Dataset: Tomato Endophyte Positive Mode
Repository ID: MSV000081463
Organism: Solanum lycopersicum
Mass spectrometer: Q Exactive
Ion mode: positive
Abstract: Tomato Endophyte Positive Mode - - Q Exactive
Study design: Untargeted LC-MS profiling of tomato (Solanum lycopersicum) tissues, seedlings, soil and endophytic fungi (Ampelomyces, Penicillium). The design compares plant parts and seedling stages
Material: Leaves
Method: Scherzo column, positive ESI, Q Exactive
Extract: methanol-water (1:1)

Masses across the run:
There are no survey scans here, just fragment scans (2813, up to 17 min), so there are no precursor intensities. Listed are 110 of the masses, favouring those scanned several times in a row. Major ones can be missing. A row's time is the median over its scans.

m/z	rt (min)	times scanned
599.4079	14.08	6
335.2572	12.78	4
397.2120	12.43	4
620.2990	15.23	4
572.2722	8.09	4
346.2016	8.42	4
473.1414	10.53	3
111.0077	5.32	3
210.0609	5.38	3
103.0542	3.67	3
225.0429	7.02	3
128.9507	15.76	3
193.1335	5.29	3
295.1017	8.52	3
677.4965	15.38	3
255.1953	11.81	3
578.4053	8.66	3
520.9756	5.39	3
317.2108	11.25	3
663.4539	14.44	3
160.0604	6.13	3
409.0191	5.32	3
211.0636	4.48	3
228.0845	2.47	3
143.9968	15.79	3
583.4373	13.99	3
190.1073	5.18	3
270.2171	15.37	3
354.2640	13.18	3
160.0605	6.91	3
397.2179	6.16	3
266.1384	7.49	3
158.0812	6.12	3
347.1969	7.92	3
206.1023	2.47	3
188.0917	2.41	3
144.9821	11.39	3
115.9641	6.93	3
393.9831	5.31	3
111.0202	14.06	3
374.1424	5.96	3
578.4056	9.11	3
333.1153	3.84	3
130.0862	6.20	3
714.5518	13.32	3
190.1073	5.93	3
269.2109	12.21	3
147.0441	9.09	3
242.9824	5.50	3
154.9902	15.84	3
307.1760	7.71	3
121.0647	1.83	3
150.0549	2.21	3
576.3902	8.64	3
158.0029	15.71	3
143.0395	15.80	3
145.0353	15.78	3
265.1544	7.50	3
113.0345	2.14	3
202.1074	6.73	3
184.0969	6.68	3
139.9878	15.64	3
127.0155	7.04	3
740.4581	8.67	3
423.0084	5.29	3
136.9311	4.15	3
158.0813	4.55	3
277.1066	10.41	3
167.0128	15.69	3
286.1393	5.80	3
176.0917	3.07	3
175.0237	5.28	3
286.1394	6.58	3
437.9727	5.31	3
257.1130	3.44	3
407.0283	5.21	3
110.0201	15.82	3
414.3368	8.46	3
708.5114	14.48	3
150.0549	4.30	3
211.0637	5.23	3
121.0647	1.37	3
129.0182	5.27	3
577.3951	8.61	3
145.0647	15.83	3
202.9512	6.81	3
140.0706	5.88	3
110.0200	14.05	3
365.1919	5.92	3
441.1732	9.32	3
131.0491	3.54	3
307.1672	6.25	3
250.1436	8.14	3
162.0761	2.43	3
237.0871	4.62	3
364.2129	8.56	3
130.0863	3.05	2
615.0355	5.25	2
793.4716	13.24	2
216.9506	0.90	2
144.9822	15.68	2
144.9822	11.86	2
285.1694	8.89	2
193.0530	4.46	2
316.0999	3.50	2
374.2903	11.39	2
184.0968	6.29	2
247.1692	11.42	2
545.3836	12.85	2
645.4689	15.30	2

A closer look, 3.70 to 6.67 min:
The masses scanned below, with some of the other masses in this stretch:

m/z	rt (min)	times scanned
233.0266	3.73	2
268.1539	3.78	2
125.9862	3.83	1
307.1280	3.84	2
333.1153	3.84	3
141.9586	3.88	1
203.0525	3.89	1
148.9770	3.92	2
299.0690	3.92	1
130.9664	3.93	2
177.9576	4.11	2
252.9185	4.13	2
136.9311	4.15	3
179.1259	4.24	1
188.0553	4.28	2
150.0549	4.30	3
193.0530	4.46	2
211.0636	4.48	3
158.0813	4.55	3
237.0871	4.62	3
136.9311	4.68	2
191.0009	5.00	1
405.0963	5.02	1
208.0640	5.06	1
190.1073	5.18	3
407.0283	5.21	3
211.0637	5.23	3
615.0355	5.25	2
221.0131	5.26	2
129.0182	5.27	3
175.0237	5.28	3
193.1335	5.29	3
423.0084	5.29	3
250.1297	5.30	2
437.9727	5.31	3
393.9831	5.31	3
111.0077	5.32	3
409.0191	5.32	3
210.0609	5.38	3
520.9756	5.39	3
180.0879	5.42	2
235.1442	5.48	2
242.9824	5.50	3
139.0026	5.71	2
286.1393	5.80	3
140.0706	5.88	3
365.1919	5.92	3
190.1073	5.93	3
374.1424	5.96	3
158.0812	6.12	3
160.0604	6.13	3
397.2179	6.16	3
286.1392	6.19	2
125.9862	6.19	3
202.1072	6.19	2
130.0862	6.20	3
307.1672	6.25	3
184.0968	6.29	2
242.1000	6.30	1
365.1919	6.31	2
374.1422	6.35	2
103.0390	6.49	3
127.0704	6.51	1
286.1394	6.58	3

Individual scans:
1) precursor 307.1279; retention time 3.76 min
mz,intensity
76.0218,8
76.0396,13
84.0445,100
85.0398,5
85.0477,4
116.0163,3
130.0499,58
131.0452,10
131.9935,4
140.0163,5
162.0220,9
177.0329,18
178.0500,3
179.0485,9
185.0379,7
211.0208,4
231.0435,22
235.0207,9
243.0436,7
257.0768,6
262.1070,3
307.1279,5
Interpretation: Low-mass fragments fit 130.0499 C5H8NO3+, 84.0445 C4H6NO+, 76.0396 C2H6NO2+. Formula candidates: C15H19N2O5+, score 0.29. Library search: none.

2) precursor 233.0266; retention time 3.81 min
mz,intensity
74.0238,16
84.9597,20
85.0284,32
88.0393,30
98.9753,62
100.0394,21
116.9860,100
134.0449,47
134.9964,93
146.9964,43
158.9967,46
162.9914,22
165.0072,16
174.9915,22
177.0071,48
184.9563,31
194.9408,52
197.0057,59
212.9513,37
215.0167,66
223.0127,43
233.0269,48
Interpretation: Probably not a sample metabolite as such: calcium adduct ion, CaC6H13N2O3S+.

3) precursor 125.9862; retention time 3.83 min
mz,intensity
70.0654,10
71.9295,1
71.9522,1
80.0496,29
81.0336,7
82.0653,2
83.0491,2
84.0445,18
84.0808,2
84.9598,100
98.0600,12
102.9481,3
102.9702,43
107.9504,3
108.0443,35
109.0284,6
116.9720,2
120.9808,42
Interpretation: Probably not a sample metabolite as such: calcium adduct ion, CaC3H4NO2+.

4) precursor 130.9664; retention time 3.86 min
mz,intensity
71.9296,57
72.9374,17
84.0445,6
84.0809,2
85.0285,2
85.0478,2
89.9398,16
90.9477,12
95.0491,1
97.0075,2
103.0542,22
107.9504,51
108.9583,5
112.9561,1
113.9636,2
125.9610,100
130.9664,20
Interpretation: Reads as inorganic or metal-containing ion.

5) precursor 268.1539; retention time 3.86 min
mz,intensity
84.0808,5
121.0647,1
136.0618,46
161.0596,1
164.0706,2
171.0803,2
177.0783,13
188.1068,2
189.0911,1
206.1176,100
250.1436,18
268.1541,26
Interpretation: Tentative composition C14H22NO4+.
Peak assignments:
- 84.0808: C5H10N+
- 177.0783: C10H11NO2+•
- 206.1176: C12H16NO2+
- 250.1436: C14H20NO3+
- 268.1541: precursor

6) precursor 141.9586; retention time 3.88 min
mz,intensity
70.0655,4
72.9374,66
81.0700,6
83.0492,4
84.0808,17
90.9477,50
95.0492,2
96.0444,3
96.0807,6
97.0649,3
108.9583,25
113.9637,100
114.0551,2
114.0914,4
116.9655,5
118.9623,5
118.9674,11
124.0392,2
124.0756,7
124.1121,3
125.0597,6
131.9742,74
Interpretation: Reads as inorganic or metal-containing ion.

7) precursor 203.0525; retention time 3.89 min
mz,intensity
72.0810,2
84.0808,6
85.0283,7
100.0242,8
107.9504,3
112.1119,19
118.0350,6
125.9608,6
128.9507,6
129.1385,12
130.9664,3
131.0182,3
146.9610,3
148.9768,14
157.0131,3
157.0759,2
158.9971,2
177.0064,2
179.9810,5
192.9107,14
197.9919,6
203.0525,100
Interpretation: Low-mass fragments fit 157.0759 C10H9N2+. Formula: undetermined. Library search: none.

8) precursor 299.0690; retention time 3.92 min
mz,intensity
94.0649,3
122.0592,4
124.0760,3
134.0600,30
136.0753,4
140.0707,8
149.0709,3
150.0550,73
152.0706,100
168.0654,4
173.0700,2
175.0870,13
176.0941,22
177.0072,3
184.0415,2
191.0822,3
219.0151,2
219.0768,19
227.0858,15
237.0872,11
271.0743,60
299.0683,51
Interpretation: Mass differences fit CO to 271.0743. Low-mass fragments fit 152.0706 C8H10NO2+, 140.0707 C7H10NO2+. Formula candidates: C12H15N2O5S+, score 0.32. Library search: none.

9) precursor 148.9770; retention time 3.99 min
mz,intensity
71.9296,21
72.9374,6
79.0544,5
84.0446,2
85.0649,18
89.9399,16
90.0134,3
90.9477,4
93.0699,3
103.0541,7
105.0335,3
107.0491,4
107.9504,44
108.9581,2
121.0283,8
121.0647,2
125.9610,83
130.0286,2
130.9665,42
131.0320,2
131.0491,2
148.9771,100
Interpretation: Probably not a sample metabolite as such: iron adduct ion, FeC2H7NO3+.

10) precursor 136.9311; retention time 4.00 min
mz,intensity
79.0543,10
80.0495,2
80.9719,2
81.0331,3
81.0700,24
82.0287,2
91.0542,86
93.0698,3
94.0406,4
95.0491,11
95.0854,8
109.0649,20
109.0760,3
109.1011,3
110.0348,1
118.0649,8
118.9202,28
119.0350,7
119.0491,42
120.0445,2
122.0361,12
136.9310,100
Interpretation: Mass differences fit H2O to 118.9202. Formula: undetermined. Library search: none.

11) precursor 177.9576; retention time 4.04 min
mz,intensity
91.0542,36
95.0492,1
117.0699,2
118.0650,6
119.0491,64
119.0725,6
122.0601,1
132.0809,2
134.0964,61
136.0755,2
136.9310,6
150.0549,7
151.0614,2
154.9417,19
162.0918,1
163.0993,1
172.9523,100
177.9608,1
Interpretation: Formula: undetermined. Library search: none.

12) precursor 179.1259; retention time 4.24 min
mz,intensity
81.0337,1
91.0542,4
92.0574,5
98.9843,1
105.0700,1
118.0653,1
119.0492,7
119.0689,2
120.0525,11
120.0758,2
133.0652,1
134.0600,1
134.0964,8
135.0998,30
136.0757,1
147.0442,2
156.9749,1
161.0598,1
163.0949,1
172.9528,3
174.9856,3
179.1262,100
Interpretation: Ion formula C11H16NO+; adduct and structure open. What was isolated is the M+1 isotope of that ion.

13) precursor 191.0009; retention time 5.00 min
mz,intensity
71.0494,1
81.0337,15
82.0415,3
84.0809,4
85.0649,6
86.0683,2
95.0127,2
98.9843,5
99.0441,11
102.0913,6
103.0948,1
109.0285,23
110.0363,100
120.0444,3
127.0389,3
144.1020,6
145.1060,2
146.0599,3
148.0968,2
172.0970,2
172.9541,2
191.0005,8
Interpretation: Ion formula C6H7O5S+; adduct and structure open. May be an in-source fragment.
Peak assignments:
- 81.0337: C5H5O+
- 99.0441: C5H7O2+
- 109.0285: C6H5O2+
- 110.0363: C6H6O2+•
- 191.0005: precursor

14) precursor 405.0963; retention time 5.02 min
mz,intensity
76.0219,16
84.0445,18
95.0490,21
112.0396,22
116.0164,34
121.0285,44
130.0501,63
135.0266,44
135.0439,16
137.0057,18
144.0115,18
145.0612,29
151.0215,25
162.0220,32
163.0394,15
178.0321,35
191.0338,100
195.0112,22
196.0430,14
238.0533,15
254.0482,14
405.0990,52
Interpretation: Low-mass fragments fit 145.0612 C5H9N2O3+, 130.0501 C5H8NO3+, 112.0396 C5H6NO2+, 95.0490 C6H7O+, 84.0445 C4H6NO+. Formula candidates: C15H21N2O9S+, score 0.27. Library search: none.

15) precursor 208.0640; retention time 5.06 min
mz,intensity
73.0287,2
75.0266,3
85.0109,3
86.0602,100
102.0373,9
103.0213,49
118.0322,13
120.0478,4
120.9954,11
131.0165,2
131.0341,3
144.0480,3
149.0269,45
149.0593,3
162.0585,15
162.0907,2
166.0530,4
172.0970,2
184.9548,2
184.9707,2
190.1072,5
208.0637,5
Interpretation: Ion C7H14NO4S+, likely [M+H]+ of C7H13NO4S; structure open. Likely class: Carboxylic acids and derivatives.
Peak assignments:
- 86.0602: C4H8NO+
- 102.0373: C4H8NS+
- 103.0213: C4H7OS+
- 118.0322: C4H8NOS+
- 120.9954: C3H5O3S+
- 149.0269: C5H9O3S+
- 162.0585: C6H12NO2S+
- 208.0637: precursor
Structure candidates for C7H13NO4S [M+H]+, most likely first:
- CC(=O)NCCSCC(O)C(=O)O (in silico): 0.17
- S-(2-Hydroxyethyl)-N-acetyl-cysteine, CC(=O)NC(CSCCO)C(=O)O: 0.04
- not listed: 0.79

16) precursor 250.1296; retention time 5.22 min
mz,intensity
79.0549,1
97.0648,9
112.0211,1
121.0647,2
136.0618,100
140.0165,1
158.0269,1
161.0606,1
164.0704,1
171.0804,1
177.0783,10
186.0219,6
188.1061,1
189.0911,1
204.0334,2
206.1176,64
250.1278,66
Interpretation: Low-mass fragments fit 136.0618 C5H6N5+, 97.0648 C6H9O+. Formula: undetermined. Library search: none.

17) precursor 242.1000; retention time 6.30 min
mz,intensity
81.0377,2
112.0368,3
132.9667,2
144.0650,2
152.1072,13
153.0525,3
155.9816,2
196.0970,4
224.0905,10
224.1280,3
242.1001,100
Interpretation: Tentatively pantothenic acid, CC(C)(CO)C(O)C(=O)NCCC(=O)O (C9H17NO5, [M+Na]+).

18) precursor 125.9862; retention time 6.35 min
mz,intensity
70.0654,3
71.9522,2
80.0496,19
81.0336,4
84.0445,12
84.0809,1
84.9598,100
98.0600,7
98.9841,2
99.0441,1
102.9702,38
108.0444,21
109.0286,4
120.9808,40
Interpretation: Probably not a sample metabolite as such: calcium adduct ion, CaC3H4NO2+.

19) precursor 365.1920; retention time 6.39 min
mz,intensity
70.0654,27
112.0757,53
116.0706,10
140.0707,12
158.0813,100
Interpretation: Tentative composition C15H29N2O8+. Likely class: Carboxylic acids and derivatives.
Peak assignments:
- 70.0654: C4H8N+
- 112.0757: C6H10NO+
- 116.0706: C5H10NO2+
- 140.0707: C7H10NO2+
- 158.0813: C7H12NO3+

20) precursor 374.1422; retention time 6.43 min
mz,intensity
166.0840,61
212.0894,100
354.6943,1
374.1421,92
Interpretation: Tentative composition C14H25NNaO9+. A better scan would help confirm this.
Peak assignments:
- 166.0840: C7H13NNaO2+
- 212.0894: C8H15NNaO4+
- 374.1421: precursor

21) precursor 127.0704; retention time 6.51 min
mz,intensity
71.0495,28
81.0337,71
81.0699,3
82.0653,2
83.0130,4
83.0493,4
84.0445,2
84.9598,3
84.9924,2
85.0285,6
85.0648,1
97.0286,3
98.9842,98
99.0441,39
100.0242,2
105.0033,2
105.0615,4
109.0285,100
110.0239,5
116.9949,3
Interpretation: Formula: undetermined. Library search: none.

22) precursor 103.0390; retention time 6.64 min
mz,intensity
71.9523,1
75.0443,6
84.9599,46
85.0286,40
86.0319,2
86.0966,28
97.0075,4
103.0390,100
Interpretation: Mass differences fit H2O to 85.0286, CO to 75.0443. Low-mass fragments fit 85.0286 C4H5O2+, 75.0443 C3H7O2+. Formula: undetermined. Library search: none.

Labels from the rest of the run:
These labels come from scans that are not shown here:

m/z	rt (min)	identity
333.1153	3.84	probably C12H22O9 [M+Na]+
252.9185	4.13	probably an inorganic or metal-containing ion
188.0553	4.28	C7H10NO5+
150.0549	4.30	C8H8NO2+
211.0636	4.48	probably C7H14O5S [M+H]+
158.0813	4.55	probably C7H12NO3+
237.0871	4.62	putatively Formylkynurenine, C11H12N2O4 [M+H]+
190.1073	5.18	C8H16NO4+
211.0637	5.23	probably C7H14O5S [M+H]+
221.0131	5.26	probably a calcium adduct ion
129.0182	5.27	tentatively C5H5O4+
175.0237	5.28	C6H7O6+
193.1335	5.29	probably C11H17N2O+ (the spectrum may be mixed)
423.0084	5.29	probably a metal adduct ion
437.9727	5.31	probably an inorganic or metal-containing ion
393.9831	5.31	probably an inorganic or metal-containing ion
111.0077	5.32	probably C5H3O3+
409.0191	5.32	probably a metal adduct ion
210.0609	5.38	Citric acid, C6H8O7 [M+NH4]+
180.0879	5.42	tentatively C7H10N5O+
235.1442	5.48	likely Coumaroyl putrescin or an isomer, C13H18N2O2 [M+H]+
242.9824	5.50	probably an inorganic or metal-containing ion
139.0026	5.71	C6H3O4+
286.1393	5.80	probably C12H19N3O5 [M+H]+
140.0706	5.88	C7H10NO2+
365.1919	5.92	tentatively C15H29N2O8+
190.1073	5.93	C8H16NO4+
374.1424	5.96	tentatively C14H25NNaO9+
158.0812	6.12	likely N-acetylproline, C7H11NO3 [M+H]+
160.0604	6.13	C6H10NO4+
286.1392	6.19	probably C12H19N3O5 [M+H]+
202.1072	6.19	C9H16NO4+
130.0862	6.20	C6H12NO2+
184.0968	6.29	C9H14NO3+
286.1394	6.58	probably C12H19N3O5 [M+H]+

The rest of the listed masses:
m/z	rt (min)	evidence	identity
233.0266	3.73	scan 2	probably a calcium adduct ion
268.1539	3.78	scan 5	tentatively C14H22NO4+
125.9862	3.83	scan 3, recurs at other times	probably a calcium adduct ion (perhaps background, or a peak's tail)
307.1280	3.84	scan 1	unknown
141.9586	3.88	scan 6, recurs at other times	probably an inorganic or metal-containing ion (perhaps background, or a peak's tail)
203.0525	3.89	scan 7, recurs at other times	unknown (perhaps background, or a peak's tail)
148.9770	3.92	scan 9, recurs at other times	probably an iron adduct ion (perhaps background, or a peak's tail)
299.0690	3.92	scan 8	unknown
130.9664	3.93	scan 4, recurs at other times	probably an inorganic or metal-containing ion (perhaps background, or a peak's tail)
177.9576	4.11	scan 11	unknown
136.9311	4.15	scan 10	unknown
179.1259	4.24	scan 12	perhaps an isotope peak of C11H16NO+
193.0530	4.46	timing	probably [M+H-H2O]+ of the molecule that gives 211.0636 (C7H14O5S)
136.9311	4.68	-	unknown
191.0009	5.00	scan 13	C6H7O5S+
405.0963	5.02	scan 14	unknown
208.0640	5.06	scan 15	probably C7H13NO4S [M+H]+
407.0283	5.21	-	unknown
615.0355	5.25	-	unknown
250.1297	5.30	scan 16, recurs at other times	unknown (perhaps background, or a peak's tail)
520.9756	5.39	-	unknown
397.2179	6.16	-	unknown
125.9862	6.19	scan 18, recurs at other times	probably a calcium adduct ion (perhaps background, or a peak's tail)
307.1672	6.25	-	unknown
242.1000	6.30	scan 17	tentatively pantothenic acid, C9H17NO5 [M+Na]+
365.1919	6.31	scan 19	tentatively C15H29N2O8+
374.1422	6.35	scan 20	tentatively C14H25NNaO9+
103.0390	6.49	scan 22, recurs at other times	unknown (perhaps background, or a peak's tail)
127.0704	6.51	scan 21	unknown

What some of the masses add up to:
- At 4.48 min, 2 masses probably come from one molecule, C7H14O5S: 211.0636 [M+H]+ and 193.0530 [M+H-H2O]+.